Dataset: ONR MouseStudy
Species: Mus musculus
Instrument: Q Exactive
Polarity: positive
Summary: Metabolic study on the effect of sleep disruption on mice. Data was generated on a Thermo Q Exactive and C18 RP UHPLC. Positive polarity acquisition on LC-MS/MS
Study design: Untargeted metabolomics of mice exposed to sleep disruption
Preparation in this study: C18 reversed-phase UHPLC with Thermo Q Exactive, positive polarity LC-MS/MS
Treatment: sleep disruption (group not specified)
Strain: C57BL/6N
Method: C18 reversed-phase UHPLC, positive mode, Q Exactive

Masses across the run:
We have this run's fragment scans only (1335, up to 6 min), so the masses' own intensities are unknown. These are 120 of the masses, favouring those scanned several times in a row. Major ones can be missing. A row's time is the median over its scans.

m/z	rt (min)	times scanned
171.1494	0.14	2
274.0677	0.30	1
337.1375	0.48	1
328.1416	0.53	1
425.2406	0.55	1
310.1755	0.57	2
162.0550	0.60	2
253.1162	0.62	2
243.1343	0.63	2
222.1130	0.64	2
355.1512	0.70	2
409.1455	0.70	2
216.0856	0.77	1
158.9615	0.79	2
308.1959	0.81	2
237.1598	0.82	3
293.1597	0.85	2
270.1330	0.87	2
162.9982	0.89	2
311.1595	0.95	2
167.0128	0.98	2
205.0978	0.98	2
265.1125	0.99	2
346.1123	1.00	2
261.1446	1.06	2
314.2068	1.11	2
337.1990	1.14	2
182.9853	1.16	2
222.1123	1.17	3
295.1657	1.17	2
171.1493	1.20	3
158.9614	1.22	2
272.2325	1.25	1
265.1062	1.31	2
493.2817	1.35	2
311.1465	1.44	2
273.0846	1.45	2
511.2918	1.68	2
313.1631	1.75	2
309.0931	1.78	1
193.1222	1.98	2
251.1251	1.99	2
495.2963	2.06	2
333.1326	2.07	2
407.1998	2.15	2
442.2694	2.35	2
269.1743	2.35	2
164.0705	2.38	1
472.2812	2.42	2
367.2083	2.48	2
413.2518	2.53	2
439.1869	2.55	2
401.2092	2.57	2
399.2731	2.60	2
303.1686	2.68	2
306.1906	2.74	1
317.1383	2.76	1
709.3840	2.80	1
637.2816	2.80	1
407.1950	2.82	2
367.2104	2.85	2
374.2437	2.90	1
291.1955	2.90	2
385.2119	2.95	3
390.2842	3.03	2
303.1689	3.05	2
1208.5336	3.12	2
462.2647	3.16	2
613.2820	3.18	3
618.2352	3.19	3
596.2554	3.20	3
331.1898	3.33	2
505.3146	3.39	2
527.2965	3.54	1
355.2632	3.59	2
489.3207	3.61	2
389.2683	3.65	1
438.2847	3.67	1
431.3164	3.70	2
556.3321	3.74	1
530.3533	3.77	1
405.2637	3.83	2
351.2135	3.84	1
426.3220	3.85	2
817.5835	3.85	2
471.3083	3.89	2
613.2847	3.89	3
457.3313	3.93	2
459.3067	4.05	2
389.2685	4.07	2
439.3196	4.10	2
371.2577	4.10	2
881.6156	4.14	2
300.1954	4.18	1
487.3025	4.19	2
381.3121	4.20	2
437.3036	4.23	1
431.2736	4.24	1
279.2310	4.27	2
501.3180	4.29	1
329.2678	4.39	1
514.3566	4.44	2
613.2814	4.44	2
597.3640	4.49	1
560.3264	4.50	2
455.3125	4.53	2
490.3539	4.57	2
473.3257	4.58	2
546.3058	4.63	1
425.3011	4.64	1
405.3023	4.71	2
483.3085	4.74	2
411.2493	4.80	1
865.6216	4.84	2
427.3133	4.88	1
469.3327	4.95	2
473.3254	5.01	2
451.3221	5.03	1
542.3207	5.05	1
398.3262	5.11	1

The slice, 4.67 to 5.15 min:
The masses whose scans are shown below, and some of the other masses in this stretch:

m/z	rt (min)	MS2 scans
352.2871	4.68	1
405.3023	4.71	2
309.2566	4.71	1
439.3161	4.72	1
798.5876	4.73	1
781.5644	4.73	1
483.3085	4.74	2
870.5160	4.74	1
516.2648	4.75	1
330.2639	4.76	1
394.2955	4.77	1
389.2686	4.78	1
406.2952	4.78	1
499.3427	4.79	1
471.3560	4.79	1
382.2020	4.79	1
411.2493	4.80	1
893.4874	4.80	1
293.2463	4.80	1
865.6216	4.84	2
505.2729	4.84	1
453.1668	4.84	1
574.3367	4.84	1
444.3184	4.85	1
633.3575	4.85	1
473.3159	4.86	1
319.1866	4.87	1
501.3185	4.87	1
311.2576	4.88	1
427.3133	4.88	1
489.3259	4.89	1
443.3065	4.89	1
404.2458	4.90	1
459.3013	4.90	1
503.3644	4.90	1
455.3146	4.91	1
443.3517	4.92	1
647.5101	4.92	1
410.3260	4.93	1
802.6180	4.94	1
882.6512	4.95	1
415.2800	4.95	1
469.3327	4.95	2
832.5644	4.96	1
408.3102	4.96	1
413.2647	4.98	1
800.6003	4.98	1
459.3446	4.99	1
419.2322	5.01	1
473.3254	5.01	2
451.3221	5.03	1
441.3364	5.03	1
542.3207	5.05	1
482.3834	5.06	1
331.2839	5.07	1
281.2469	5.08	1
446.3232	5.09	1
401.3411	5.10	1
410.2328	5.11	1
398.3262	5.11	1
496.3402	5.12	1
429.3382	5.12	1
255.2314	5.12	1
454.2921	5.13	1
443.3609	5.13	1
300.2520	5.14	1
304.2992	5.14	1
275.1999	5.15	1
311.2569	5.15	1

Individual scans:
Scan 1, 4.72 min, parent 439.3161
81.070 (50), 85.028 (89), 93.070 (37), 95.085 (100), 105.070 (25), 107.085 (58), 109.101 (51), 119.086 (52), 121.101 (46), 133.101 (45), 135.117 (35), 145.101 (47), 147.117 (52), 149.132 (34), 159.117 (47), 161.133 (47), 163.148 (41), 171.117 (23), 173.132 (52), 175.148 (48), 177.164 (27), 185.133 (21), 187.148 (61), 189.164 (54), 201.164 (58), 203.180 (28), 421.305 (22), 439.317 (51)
Ion formula probably C24H43N2O5+. This ion alone may not settle the call. (p = 0.79).
Peak assignments:
  m/z 81.070 C6H9+
  m/z 85.028 C4H5O2+
  m/z 93.070 C7H9+
  m/z 95.085 C7H11+
  m/z 105.070 C8H9+
  m/z 107.085 C8H11+
  m/z 109.101 C8H13+
  m/z 119.086 C9H11+
  m/z 135.117 C10H15+
  m/z 145.101 C11H13+
  m/z 147.117 C11H15+
  m/z 149.132 C11H17+
  m/z 159.117 C12H15+
  m/z 161.133 C12H17+
  m/z 163.148 C12H19+
  m/z 171.117 C13H15+
  m/z 173.132 C13H17+
  m/z 175.148 C13H19+
  m/z 177.164 C13H21+
  m/z 185.133 C14H17+
  m/z 187.148 C14H19+
  m/z 189.164 C14H21+
  m/z 201.164 C15H21+
  m/z 203.180 C15H23+
  m/z 421.305 C24H41N2O4+ (loss of H2O)
  m/z 439.317 C24H43N2O5+ precursor

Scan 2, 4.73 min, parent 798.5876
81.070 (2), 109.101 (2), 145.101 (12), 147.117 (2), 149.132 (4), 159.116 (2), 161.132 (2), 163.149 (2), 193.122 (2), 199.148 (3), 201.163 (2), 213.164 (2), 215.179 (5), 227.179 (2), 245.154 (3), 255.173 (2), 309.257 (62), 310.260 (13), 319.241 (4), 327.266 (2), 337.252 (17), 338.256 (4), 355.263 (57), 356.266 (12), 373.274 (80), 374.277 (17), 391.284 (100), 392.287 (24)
Likely 12-Ketolithocholic acid, CC(CCC(=O)O)C1CCC2C3CCC4CC(O)CCC4(C)C3CC(=O)C12C or a close isomer (C24H38O4, [2M+NH4]+). (p = 0.78). Likely class: Steroids and steroid derivatives. This ion alone may not settle the call.
Peak assignments:
  m/z 145.101 C11H13+
  m/z 149.132 C11H17+
  m/z 215.179 C16H23+
  m/z 309.257 C23H33+
  m/z 319.241 C24H31+
  m/z 337.252 C24H33O+
  m/z 355.263 C24H35O2+
  m/z 373.274 C24H37O3+
  m/z 391.284 C24H39O4+

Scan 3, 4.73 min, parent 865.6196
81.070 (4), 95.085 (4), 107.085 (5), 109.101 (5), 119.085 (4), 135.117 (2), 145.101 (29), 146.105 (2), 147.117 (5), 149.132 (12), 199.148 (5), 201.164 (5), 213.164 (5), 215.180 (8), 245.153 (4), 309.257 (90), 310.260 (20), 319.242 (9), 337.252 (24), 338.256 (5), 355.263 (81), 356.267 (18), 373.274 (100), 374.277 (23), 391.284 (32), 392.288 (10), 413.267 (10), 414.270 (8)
Fragments with one fitting formula: 149.132 C11H17+, 147.117 C11H15+, 145.101 C11H13+.

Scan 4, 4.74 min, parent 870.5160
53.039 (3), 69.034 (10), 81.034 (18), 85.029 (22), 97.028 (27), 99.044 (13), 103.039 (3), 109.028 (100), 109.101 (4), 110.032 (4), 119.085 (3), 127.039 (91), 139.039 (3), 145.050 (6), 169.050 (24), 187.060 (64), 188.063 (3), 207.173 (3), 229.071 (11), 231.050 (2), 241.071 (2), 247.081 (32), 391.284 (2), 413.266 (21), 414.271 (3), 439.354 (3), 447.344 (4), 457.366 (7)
Likely formula C45H72O15 ([M+NH4]+, ion C45H76NO15+). This scan alone may not settle the call. (p = 0.80).
Peak assignments:
  m/z 69.034 C4H5O+
  m/z 81.034 C5H5O+
  m/z 85.029 C4H5O2+
  m/z 97.028 C5H5O2+
  m/z 99.044 C5H7O2+
  m/z 109.028 C6H5O2+
  m/z 127.039 C6H7O3+
  m/z 145.050 C6H9O4+
  m/z 169.050 C8H9O4+
  m/z 187.060 C8H11O5+
  m/z 229.071 C10H13O6+
  m/z 247.081 C10H15O7+
  m/z 457.366 C30H49O3+

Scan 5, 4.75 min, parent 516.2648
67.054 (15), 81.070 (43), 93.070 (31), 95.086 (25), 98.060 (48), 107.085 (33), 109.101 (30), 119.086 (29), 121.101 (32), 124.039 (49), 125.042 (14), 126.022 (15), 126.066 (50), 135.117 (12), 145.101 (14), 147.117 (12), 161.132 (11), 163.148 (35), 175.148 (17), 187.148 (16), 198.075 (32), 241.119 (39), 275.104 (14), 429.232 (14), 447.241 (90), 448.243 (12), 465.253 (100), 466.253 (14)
Fragments with one fitting formula: 163.148 C12H19+, 161.132 C12H17+, 147.117 C11H15+, 145.101 C11H13+, 135.117 C10H15+, 126.066 C5H8N3O+, 119.086 C9H11+, 109.101 C8H13+, 107.085 C8H11+, 98.060 C5H8NO+, 95.086 C7H11+, 93.070 C7H9+, 81.070 C6H9+, 67.054 C5H7+.

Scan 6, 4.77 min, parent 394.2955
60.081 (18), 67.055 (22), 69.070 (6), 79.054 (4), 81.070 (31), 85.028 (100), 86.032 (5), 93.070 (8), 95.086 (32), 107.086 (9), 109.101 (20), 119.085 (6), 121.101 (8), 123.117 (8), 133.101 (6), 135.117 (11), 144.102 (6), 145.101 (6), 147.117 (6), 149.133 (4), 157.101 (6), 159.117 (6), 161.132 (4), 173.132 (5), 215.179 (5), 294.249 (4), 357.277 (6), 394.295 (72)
Lipid: CAR 16:3 (C23H39NO4, [M+H]+).
Peak assignments:
  m/z 60.081 C3H10N+
  m/z 67.055 C5H7+
  m/z 69.070 C5H9+
  m/z 79.054 C6H7+
  m/z 81.070 C6H9+
  m/z 85.028 C4H5O2+
  m/z 93.070 C7H9+
  m/z 95.086 C7H11+
  m/z 107.086 C8H11+
  m/z 109.101 C8H13+
  m/z 119.085 C9H11+
  m/z 123.117 C9H15+
  m/z 135.117 C10H15+
  m/z 144.102 C7H14NO2+
  m/z 145.101 C11H13+
  m/z 147.117 C11H15+
  m/z 149.133 C11H17+
  m/z 157.101 C12H13+
  m/z 159.117 C12H15+
  m/z 161.132 C12H17+
  m/z 173.132 C13H17+
  m/z 215.179 C16H23+ (loss of C7H17NO4)
  m/z 394.295 C23H40NO4+ precursor

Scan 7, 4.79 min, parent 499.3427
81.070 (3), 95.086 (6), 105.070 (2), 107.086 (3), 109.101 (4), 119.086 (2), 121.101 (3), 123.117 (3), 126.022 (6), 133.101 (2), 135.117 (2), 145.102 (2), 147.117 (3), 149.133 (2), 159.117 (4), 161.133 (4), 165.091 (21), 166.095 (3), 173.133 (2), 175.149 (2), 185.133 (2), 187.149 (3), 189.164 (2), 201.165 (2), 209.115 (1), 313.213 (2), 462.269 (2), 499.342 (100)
Ion formula probably C31H47O5+. This scan alone may not settle the call. (p = 0.69).
Peak assignments:
  m/z 81.070 C6H9+
  m/z 95.086 C7H11+
  m/z 105.070 C8H9+
  m/z 107.086 C8H11+
  m/z 109.101 C8H13+
  m/z 119.086 C9H11+
  m/z 123.117 C9H15+
  m/z 135.117 C10H15+
  m/z 145.102 C11H13+
  m/z 147.117 C11H15+
  m/z 149.133 C11H17+
  m/z 159.117 C12H15+
  m/z 161.133 C12H17+
  m/z 165.091 C10H13O2+
  m/z 173.133 C13H17+
  m/z 175.149 C13H19+
  m/z 185.133 C14H17+
  m/z 187.149 C14H19+
  m/z 189.164 C14H21+
  m/z 201.165 C15H21+
  m/z 499.342 C31H47O5+ precursor

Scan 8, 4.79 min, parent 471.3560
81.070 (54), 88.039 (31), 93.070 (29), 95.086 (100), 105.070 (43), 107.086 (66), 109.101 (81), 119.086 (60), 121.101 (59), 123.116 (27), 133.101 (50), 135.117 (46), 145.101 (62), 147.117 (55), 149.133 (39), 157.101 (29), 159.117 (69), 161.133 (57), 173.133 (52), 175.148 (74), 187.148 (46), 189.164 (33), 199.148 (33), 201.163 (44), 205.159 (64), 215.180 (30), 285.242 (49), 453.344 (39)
Ion formula probably C22H52N2O6P+. This ion alone may not settle the call. (p = 0.56).
Peak assignments:
  m/z 81.070 C6H9+
  m/z 88.039 C3H6NO2+
  m/z 93.070 C7H9+
  m/z 95.086 C7H11+
  m/z 105.070 C8H9+
  m/z 107.086 C8H11+
  m/z 109.101 C8H13+
  m/z 119.086 C9H11+
  m/z 123.116 C9H15+
  m/z 135.117 C10H15+
  m/z 145.101 C11H13+
  m/z 147.117 C11H15+
  m/z 149.133 C11H17+
  m/z 157.101 C12H13+
  m/z 159.117 C12H15+
  m/z 161.133 C12H17+
  m/z 173.133 C13H17+
  m/z 175.148 C13H19+
  m/z 187.148 C14H19+
  m/z 189.164 C14H21+
  m/z 199.148 C15H19+
  m/z 201.163 C15H21+
  m/z 205.159 C14H21O+
  m/z 215.180 C16H23+
  m/z 453.344 C22H50N2O5P+ (loss of H2O)

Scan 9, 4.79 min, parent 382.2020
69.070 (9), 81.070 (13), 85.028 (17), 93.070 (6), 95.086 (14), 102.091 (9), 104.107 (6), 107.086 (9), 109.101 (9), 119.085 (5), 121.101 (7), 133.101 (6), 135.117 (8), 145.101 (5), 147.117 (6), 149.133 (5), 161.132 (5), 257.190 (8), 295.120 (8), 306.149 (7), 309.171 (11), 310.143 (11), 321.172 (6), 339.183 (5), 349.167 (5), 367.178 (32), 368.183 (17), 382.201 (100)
Fragments with one fitting formula: 161.132 C12H17+, 149.133 C11H17+, 147.117 C11H15+, 145.101 C11H13+, 135.117 C10H15+, 119.085 C9H11+, 109.101 C8H13+, 107.086 C8H11+, 104.107 C5H14NO+, 95.086 C7H11+, 93.070 C7H9+, 85.028 C4H5O2+, 81.070 C6H9+, 69.070 C5H9+.

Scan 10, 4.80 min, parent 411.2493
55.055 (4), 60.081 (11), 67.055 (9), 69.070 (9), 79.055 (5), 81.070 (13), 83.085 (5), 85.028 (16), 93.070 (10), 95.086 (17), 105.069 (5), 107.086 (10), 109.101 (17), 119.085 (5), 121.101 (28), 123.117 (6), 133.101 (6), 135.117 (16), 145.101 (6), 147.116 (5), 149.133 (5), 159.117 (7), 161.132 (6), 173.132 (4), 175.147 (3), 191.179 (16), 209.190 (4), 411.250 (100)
Ion formula probably C24H36NaO4+. This scan alone may not settle the call. (p = 0.72).
Peak assignments:
  m/z 55.055 C4H7+
  m/z 67.055 C5H7+
  m/z 69.070 C5H9+
  m/z 79.055 C6H7+
  m/z 81.070 C6H9+
  m/z 83.085 C6H11+
  m/z 85.028 C4H5O2+
  m/z 93.070 C7H9+
  m/z 95.086 C7H11+
  m/z 105.069 C8H9+
  m/z 107.086 C8H11+
  m/z 109.101 C8H13+
  m/z 119.085 C9H11+
  m/z 123.117 C9H15+
  m/z 135.117 C10H15+
  m/z 145.101 C11H13+
  m/z 147.116 C11H15+
  m/z 149.133 C11H17+
  m/z 159.117 C12H15+
  m/z 161.132 C12H17+
  m/z 173.132 C13H17+
  m/z 175.147 C13H19+
  m/z 191.179 C14H23+
  m/z 209.190 C14H25O+
  m/z 411.250 C24H36NaO4+ precursor

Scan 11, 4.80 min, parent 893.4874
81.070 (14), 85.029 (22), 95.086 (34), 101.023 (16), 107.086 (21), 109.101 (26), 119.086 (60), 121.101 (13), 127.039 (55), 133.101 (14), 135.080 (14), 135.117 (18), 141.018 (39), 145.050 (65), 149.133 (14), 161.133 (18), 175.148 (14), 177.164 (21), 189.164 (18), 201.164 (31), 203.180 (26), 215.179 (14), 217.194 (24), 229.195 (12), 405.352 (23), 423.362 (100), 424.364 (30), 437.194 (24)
Ion formula probably C47H73O16+. (p = 0.72).
Peak assignments:
  m/z 81.070 C6H9+
  m/z 85.029 C4H5O2+
  m/z 95.086 C7H11+
  m/z 101.023 C4H5O3+
  m/z 107.086 C8H11+
  m/z 109.101 C8H13+
  m/z 119.086 C9H11+
  m/z 127.039 C6H7O3+
  m/z 135.080 C9H11O+
  m/z 135.117 C10H15+
  m/z 141.018 C6H5O4+
  m/z 145.050 C6H9O4+
  m/z 149.133 C11H17+
  m/z 161.133 C12H17+
  m/z 175.148 C13H19+
  m/z 177.164 C13H21+
  m/z 189.164 C14H21+
  m/z 201.164 C15H21+
  m/z 203.180 C15H23+
  m/z 215.179 C16H23+
  m/z 217.194 C16H25+
  m/z 229.195 C17H25+
  m/z 405.352 C30H45+
  m/z 423.362 C30H47O+
  m/z 437.194 C26H29O6+

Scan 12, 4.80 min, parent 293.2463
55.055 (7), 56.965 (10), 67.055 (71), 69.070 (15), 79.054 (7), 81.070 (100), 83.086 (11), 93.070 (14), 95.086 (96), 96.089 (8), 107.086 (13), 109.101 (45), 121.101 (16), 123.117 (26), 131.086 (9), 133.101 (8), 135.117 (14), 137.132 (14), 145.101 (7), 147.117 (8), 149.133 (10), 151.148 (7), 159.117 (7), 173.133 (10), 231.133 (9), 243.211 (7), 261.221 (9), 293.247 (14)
A weak lead: FA 18:3 methyl ester, C19H32O2, [M+H]+. (p = 0.59).
Peak assignments:
  m/z 55.055 C4H7+
  m/z 67.055 C5H7+
  m/z 69.070 C5H9+
  m/z 79.054 C6H7+
  m/z 81.070 C6H9+
  m/z 83.086 C6H11+
  m/z 93.070 C7H9+
  m/z 95.086 C7H11+ (loss of C12H22O2)
  m/z 107.086 C8H11+ (loss of C11H22O2)
  m/z 109.101 C8H13+ (loss of C11H20O2)
  m/z 123.117 C9H15+ (loss of C10H18O2)
  m/z 131.086 C10H11+
  m/z 135.117 C10H15+ (loss of C9H18O2)
  m/z 137.132 C10H17+ (loss of C9H16O2)
  m/z 145.101 C11H13+
  m/z 147.117 C11H15+ (loss of C8H18O2)
  m/z 149.133 C11H17+ (loss of C8H16O2)
  m/z 151.148 C11H19+ (loss of C8H14O2)
  m/z 159.117 C12H15+
  m/z 243.211 C18H27+
  m/z 261.221 C18H29O+ (loss of CH4O)
  m/z 293.247 C19H33O2+ precursor

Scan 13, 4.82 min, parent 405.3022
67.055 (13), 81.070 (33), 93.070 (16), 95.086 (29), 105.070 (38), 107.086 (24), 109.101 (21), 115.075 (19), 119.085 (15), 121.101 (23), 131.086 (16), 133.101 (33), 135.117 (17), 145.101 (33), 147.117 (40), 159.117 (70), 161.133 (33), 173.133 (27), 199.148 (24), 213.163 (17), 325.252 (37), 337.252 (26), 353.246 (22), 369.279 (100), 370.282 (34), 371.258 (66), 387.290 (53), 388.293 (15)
Likely COC(=O)CCC(C)C1CCC2C3CC(=O)C4CC(O)CCC4(C)C3CCC12C or a close isomer (C25H40O4, [M+H]+). (p = 0.87).
Chance of each structure for C25H40O4 [M+H]+:
  0.17 COC(=O)CCC(C)C1CCC2C3CC(=O)C4CC(O)CCC4(C)C3CCC12C
  0.11 COC(=O)CCC(C)C1CCC2C3C(=O)CC4CC(O)CCC4(C)C3CCC12C
  0.06 COC(=O)CCC(C)C1CCC2C3CCC4CC(O)CCC4(C)C34OC4CC12C
  0.03 COC(=O)CCC(C)C1CCC2C3CCC4COC(=O)CCC4(C)C3CCC12C
  0.03 COC(=O)CCC(C)C1CCC2C3CCC4CC(=O)CCC4(C)C3CC(O)C12C
  0.60 none of these
Peak assignments:
  m/z 67.055 C5H7+
  m/z 81.070 C6H9+
  m/z 93.070 C7H9+
  m/z 95.086 C7H11+
  m/z 105.070 C8H9+
  m/z 107.086 C8H11+
  m/z 109.101 C8H13+
  m/z 115.075 C6H11O2+
  m/z 119.085 C9H11+
  m/z 131.086 C10H11+
  m/z 135.117 C10H15+
  m/z 145.101 C11H13+
  m/z 147.117 C11H15+
  m/z 159.117 C12H15+
  m/z 161.133 C12H17+
  m/z 173.133 C13H17+
  m/z 199.148 C15H19+
  m/z 213.163 C16H21+ (loss of C9H20O4)
  m/z 325.252 C23H33O+
  m/z 337.252 C24H33O+
  m/z 353.246 C24H33O2+
  m/z 369.279 C25H37O2+ (loss of 2 H2O)
  m/z 371.258 C24H35O3+
  m/z 387.290 C25H39O3+ (loss of H2O)

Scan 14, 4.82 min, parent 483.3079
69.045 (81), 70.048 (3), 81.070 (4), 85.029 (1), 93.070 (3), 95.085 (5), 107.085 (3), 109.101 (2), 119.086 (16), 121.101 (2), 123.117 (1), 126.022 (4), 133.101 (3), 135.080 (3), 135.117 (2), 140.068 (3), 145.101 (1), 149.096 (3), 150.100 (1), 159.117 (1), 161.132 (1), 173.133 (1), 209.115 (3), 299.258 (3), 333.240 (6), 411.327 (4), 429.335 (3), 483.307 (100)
Ion formula probably C28H44NaO5+. This scan alone may not settle the call.

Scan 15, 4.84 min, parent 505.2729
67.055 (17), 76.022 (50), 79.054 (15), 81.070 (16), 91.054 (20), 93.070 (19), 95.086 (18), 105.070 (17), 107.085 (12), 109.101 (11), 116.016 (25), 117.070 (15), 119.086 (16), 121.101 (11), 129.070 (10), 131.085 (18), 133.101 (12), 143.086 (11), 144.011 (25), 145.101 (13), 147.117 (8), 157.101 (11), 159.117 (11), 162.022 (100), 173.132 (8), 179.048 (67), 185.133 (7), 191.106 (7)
Ion formula probably C27H41N2O5S+. (p = 0.64).
Peak assignments:
  m/z 67.055 C5H7+
  m/z 76.022 C2H6NS+
  m/z 79.054 C6H7+
  m/z 81.070 C6H9+
  m/z 91.054 C7H7+
  m/z 93.070 C7H9+
  m/z 95.086 C7H11+
  m/z 105.070 C8H9+
  m/z 107.085 C8H11+
  m/z 109.101 C8H13+
  m/z 116.016 C4H6NOS+
  m/z 117.070 C9H9+
  m/z 119.086 C9H11+
  m/z 129.070 C10H9+
  m/z 131.085 C10H11+
  m/z 143.086 C11H11+
  m/z 144.011 C5H6NO2S+
  m/z 145.101 C11H13+
  m/z 147.117 C11H15+
  m/z 157.101 C12H13+
  m/z 159.117 C12H15+
  m/z 162.022 C5H8NO3S+
  m/z 173.132 C13H17+
  m/z 185.133 C14H17+
  m/z 191.106 C12H15O2+

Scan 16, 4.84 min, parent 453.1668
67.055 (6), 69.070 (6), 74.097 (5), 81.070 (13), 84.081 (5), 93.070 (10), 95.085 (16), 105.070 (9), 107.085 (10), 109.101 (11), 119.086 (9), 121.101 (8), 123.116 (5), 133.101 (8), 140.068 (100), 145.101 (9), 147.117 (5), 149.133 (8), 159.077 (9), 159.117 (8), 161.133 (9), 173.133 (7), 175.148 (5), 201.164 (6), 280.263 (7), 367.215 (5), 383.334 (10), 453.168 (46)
Fragments with one fitting formula: 173.133 C13H17+, 161.133 C12H17+, 159.117 C12H15+, 159.077 C6H11N2O3+, 149.133 C11H17+, 147.117 C11H15+, 145.101 C11H13+, 123.116 C9H15+, 119.086 C9H11+, 109.101 C8H13+, 107.085 C8H11+, 105.070 C8H9+, 95.085 C7H11+, 93.070 C7H9+, 84.081 C5H10N+, 81.070 C6H9+, 74.097 C4H12N+, 69.070 C5H9+, 67.055 C5H7+.

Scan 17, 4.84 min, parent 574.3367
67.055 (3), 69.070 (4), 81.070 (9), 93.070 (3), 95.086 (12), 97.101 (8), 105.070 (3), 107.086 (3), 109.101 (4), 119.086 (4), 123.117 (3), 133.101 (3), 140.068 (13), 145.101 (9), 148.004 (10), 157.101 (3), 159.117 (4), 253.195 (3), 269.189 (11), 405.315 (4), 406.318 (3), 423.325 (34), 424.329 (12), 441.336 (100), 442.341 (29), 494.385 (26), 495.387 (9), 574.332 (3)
Fragments with one fitting formula: 145.101 C11H13+, 97.101 C7H13+, 95.086 C7H11+, 81.070 C6H9+.

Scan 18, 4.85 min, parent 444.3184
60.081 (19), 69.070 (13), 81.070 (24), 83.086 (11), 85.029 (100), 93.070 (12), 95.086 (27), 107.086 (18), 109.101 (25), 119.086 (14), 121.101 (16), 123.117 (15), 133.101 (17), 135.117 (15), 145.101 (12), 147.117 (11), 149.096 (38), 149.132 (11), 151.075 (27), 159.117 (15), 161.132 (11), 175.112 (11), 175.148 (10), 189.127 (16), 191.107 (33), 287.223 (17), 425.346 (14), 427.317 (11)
Ion formula probably C28H43O4+. What was isolated is the M+1 isotope of that ion. (p = 0.57)

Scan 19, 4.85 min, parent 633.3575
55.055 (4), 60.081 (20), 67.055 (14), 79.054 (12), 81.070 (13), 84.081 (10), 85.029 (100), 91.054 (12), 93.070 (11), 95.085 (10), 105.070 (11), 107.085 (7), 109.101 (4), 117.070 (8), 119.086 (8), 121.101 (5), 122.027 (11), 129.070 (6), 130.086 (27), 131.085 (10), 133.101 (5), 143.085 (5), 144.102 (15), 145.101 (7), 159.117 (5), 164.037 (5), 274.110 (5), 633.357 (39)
Fragments with one fitting formula: 159.117 C12H15+, 145.101 C11H13+, 131.085 C10H11+, 129.070 C10H9+, 119.086 C9H11+, 117.070 C9H9+, 107.085 C8H11+, 105.070 C8H9+, 95.085 C7H11+, 93.070 C7H9+, 91.054 C7H7+, 85.029 C4H5O2+, 84.081 C5H10N+, 81.070 C6H9+, 79.054 C6H7+, 67.055 C5H7+, 60.081 C3H10N+.

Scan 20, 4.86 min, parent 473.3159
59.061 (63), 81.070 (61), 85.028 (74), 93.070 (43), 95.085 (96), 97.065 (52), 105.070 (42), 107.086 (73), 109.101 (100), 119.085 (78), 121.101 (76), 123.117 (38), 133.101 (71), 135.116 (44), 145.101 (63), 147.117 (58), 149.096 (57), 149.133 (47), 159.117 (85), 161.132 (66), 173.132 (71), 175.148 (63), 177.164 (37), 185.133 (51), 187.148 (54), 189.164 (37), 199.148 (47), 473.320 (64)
Tentative formulas, best first: C31H41N2O2+ 0.34. Fragments with one fitting formula: 173.132 C13H17+, 161.132 C12H17+, 159.117 C12H15+, 149.133 C11H17+, 149.096 C10H13O+, 147.117 C11H15+, 145.101 C11H13+, 135.116 C10H15+, 123.117 C9H15+, 119.085 C9H11+, 109.101 C8H13+, 107.086 C8H11+, 105.070 C8H9+, 95.085 C7H11+, 93.070 C7H9+, 85.028 C4H5O2+, 81.070 C6H9+, 59.061 C2H7N2+.

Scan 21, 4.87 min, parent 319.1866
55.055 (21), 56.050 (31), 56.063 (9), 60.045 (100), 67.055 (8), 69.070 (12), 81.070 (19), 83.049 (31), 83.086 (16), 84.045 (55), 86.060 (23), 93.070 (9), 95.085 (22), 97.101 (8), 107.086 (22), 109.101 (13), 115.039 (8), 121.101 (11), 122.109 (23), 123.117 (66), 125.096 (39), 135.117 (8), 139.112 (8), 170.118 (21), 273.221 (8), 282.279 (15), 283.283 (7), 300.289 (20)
Ion formula probably C17H28NaO4+. (p = 0.56).
Peak assignments:
  m/z 55.055 C4H7+
  m/z 67.055 C5H7+
  m/z 69.070 C5H9+
  m/z 81.070 C6H9+
  m/z 83.049 C5H7O+
  m/z 83.086 C6H11+
  m/z 93.070 C7H9+
  m/z 95.085 C7H11+
  m/z 97.101 C7H13+
  m/z 107.086 C8H11+
  m/z 109.101 C8H13+
  m/z 115.039 C5H7O3+
  m/z 123.117 C9H15+ (loss of C8H13NaO4)
  m/z 125.096 C8H13O+ (loss of C9H15NaO3)
  m/z 135.117 C10H15+ (loss of C7H13NaO4)
  m/z 139.112 C9H15O+ (loss of C8H13NaO3)

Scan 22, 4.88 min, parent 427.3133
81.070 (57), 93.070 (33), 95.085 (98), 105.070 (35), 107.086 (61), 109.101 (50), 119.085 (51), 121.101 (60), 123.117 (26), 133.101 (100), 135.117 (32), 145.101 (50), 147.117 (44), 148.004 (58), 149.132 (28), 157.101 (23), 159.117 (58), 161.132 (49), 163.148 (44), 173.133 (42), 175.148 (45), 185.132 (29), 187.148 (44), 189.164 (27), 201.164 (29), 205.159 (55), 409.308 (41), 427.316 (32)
Fragments with one fitting formula: 173.133 C13H17+, 163.148 C12H19+, 161.132 C12H17+, 159.117 C12H15+, 157.101 C12H13+, 149.132 C11H17+, 147.117 C11H15+, 145.101 C11H13+, 135.117 C10H15+, 123.117 C9H15+, 119.085 C9H11+, 109.101 C8H13+, 107.086 C8H11+, 105.070 C8H9+, 95.085 C7H11+, 93.070 C7H9+, 81.070 C6H9+.

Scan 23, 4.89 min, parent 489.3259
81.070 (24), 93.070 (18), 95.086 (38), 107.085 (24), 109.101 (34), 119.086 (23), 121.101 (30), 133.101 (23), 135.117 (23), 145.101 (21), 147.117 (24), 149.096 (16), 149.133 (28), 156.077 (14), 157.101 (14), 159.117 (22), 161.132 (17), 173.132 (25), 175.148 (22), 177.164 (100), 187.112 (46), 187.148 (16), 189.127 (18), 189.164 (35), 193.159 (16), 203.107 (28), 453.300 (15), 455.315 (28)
Fragments with one fitting formula: 173.132 C13H17+, 161.132 C12H17+, 159.117 C12H15+, 157.101 C12H13+, 149.133 C11H17+, 149.096 C10H13O+, 147.117 C11H15+, 145.101 C11H13+, 135.117 C10H15+, 119.086 C9H11+, 109.101 C8H13+, 107.085 C8H11+, 95.086 C7H11+, 93.070 C7H9+, 81.070 C6H9+.

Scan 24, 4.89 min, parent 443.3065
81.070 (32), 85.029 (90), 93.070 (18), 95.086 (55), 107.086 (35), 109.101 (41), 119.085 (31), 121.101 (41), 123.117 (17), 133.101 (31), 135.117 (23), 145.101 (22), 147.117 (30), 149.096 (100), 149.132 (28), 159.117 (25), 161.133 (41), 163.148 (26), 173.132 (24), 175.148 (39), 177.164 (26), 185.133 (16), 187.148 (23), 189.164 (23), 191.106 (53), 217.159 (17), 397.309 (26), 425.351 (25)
Fragments with one fitting formula: 173.132 C13H17+, 163.148 C12H19+, 161.133 C12H17+, 159.117 C12H15+, 149.132 C11H17+, 147.117 C11H15+, 145.101 C11H13+, 135.117 C10H15+, 123.117 C9H15+, 119.085 C9H11+, 109.101 C8H13+, 107.086 C8H11+, 95.086 C7H11+, 93.070 C7H9+, 85.029 C4H5O2+, 81.070 C6H9+.

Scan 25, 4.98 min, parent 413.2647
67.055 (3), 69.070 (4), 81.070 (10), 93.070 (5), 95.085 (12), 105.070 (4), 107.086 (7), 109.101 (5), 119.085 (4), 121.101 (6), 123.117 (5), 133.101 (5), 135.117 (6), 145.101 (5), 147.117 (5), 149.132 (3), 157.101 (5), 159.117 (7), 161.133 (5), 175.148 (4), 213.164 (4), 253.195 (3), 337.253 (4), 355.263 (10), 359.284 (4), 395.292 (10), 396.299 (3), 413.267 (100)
Likely formula C24H38O4 ([M+Na]+, ion C24H38NaO4+). (p = 0.91).
Chance of each structure for C24H38O4 [M+Na]+:
  0.08 CC(CCC(=O)O)C1CCC2C3CC(=O)C4CC(O)CCC4(C)C3CCC12C
  0.06 3alpha,7beta-Dihydroxy-5beta-chol-22-en-24-oic Acid, CC(C=CC(=O)O)C1CCC2C3C(O)CC4CC(O)CCC4(C)C3CCC12C
  0.03 12alpha-hydroxy-3-oxo-5beta-cholan-24-oate, CC(CCC(=O)O)C1CCC2C3CCC4CC(=O)CCC4(C)C3CC(O)C12C
  0.83 none of these
Peak assignments:
  m/z 67.055 C5H7+
  m/z 69.070 C5H9+
  m/z 81.070 C6H9+
  m/z 93.070 C7H9+
  m/z 95.085 C7H11+
  m/z 105.070 C8H9+
  m/z 107.086 C8H11+
  m/z 109.101 C8H13+
  m/z 119.085 C9H11+
  m/z 123.117 C9H15+
  m/z 135.117 C10H15+
  m/z 145.101 C11H13+
  m/z 147.117 C11H15+
  m/z 149.132 C11H17+
  m/z 157.101 C12H13+
  m/z 159.117 C12H15+
  m/z 161.133 C12H17+
  m/z 175.148 C13H19+
  m/z 213.164 C16H21+
  m/z 253.195 C19H25+
  m/z 337.253 C24H33O+
  m/z 355.263 C24H35O2+
  m/z 413.267 C24H38NaO4+ precursor

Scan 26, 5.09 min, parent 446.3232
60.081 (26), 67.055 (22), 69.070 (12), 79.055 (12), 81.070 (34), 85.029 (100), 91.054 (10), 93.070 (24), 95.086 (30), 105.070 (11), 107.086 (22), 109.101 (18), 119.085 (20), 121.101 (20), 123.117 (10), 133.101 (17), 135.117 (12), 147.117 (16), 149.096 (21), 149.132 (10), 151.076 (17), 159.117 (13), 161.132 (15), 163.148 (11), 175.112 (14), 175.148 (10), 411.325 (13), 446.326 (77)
Fragments with one fitting formula: 163.148 C12H19+, 161.132 C12H17+, 159.117 C12H15+, 149.132 C11H17+, 149.096 C10H13O+, 147.117 C11H15+, 135.117 C10H15+, 123.117 C9H15+, 119.085 C9H11+, 109.101 C8H13+, 107.086 C8H11+, 105.070 C8H9+, 95.086 C7H11+, 93.070 C7H9+, 91.054 C7H7+, 85.029 C4H5O2+, 81.070 C6H9+, 79.055 C6H7+, 69.070 C5H9+, 67.055 C5H7+, 60.081 C3H10N+.

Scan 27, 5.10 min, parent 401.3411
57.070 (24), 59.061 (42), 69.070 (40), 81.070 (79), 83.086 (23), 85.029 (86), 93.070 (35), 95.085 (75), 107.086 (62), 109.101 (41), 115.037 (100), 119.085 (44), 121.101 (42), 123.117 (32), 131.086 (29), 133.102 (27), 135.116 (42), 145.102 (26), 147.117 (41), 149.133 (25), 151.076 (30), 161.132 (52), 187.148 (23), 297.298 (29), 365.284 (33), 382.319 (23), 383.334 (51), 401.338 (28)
The ion is C27H45O2+. (p = 0.95).
Chance of each structure for C27H44O2 [M+H]+:
  0.15 25-Hydroxytachysterol 3, CC1=C(C=CC2=CCCC3(C)C2CCC3C(C)CCCC(C)(C)O)CC(O)CC1
  0.11 cholesta-5,7-dien-3beta,25-diol, CC(CCCC(C)(C)O)C1CCC2C3=CC=C4CC(O)CCC4(C)C3CCC21C
  0.09 alfacalcidol, C=C1C(=CC=C2CCCC3(C)C2CCC3C(C)CCCC(C)C)CC(O)CC1O
  0.03 C=C1C(=CC=C2CCCC3(C)C2CCC3C(C)CCCC(C)(C)O)CCCC1O
  0.62 none of these
Peak assignments:
  m/z 57.070 C4H9+
  m/z 69.070 C5H9+
  m/z 81.070 C6H9+
  m/z 83.086 C6H11+
  m/z 85.029 C4H5O2+
  m/z 93.070 C7H9+
  m/z 95.085 C7H11+
  m/z 107.086 C8H11+
  m/z 109.101 C8H13+
  m/z 119.085 C9H11+
  m/z 123.117 C9H15+
  m/z 131.086 C10H11+
  m/z 135.116 C10H15+
  m/z 145.102 C11H13+
  m/z 147.117 C11H15+
  m/z 149.133 C11H17+
  m/z 151.076 C9H11O2+
  m/z 161.132 C12H17+
  m/z 187.148 C14H19+
  m/z 401.338 C27H45O2+ precursor

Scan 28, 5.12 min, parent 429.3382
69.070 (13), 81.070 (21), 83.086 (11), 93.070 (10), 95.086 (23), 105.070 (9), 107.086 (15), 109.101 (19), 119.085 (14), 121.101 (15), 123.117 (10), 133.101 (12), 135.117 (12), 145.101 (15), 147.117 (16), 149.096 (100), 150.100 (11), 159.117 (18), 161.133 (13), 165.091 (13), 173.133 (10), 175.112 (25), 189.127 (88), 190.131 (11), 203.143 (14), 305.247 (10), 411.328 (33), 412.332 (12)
The ion is C28H45O3+. (p = 1.00).
Peak assignments:
  m/z 69.070 C5H9+
  m/z 81.070 C6H9+
  m/z 83.086 C6H11+
  m/z 93.070 C7H9+
  m/z 95.086 C7H11+
  m/z 105.070 C8H9+
  m/z 107.086 C8H11+
  m/z 109.101 C8H13+
  m/z 119.085 C9H11+
  m/z 123.117 C9H15+
  m/z 135.117 C10H15+
  m/z 145.101 C11H13+
  m/z 147.117 C11H15+
  m/z 149.096 C10H13O+
  m/z 159.117 C12H15+
  m/z 161.133 C12H17+
  m/z 165.091 C10H13O2+
  m/z 173.133 C13H17+
  m/z 175.112 C12H15O+
  m/z 189.127 C13H17O+
  m/z 203.143 C14H19O+
  m/z 305.247 C20H33O2+ (loss of C8H12O)

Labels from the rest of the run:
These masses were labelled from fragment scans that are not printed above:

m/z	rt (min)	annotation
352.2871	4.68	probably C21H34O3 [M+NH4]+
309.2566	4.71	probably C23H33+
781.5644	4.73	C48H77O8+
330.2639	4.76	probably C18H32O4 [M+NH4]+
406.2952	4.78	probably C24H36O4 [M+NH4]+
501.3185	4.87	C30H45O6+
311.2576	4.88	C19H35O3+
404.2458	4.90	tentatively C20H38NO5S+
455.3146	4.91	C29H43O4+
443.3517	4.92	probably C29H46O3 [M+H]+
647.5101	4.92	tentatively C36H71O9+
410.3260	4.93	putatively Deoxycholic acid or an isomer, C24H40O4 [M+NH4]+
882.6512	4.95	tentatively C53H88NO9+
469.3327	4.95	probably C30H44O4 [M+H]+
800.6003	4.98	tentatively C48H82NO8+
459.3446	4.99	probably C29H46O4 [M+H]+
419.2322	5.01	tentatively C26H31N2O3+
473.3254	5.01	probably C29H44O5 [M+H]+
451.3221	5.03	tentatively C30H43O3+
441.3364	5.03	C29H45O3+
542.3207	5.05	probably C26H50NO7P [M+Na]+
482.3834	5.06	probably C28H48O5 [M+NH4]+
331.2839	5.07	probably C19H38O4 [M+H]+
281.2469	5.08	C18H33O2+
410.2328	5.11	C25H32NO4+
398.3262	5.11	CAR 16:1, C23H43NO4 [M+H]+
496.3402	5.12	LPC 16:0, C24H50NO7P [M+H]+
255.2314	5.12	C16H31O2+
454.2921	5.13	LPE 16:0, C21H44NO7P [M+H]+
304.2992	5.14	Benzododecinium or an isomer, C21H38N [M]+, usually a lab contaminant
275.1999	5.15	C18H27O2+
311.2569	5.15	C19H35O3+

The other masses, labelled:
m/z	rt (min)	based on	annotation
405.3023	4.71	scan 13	likely COC(=O)CCC(C)C1CCC2C3CC(=O)C4CC(O)CCC4(C)C3CCC12C or an isomer, C25H40O4 [M+H]+
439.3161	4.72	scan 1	tentatively C24H43N2O5+
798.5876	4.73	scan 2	likely 12-Ketolithocholic acid or an isomer, C24H38O4 [2M+NH4]+
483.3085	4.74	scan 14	tentatively C28H44NaO5+
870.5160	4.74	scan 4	probably C45H72O15 [M+NH4]+
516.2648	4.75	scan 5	not assigned
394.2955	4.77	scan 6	CAR 16:3, C23H39NO4 [M+H]+
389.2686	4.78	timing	probably [M+H]+ of the molecule that gives 406.2952 (C24H36O4)
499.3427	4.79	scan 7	tentatively C31H47O5+
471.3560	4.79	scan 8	tentatively C22H52N2O6P+
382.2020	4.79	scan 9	not assigned
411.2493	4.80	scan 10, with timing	probably [M+Na]+ of the molecule that gives 406.2952 (C24H36O4)
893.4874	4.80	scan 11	tentatively C47H73O16+
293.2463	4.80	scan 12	tentatively FA 18:3 methyl ester, C19H32O2 [M+H]+
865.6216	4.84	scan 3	not assigned
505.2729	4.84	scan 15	tentatively C27H41N2O5S+
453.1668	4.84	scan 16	not assigned
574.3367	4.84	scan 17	not assigned
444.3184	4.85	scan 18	perhaps an isotope peak of C28H43O4+
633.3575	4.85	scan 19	not assigned
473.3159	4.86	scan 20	not assigned
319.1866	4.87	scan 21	tentatively C17H28NaO4+
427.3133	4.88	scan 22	not assigned
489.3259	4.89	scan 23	not assigned
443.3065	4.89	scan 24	not assigned
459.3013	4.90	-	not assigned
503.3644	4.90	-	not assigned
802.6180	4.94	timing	probably [2M+NH4]+ of the molecule that gives 410.3260 (putatively Deoxycholic acid or an isomer)
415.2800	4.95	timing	probably [M+Na]+ of the molecule that gives 410.3260 (putatively Deoxycholic acid or an isomer)
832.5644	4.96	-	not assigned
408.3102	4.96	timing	probably [M+NH4]+ of the molecule that gives 413.2647 (C24H38O4)
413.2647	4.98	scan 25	probably C24H38O4 [M+Na]+
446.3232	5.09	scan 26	not assigned
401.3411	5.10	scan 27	C27H45O2+
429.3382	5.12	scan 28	C28H45O3+
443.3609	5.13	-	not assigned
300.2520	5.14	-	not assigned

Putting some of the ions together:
- At 4.78 min, 3 masses probably come from one molecule, C24H36O4: 406.2952 [M+NH4]+, 389.2686 [M+H]+ and 411.2493 [M+Na]+.
- At 4.93 min, 3 masses probably come from one molecule, putatively Deoxycholic acid or an isomer (C24H40O4): 410.3260 [M+NH4]+, 415.2800 [M+Na]+ and 802.6180 [2M+NH4]+.
- At 4.98 min, 2 masses probably come from one molecule, C24H38O4: 413.2647 [M+Na]+ and 408.3102 [M+NH4]+.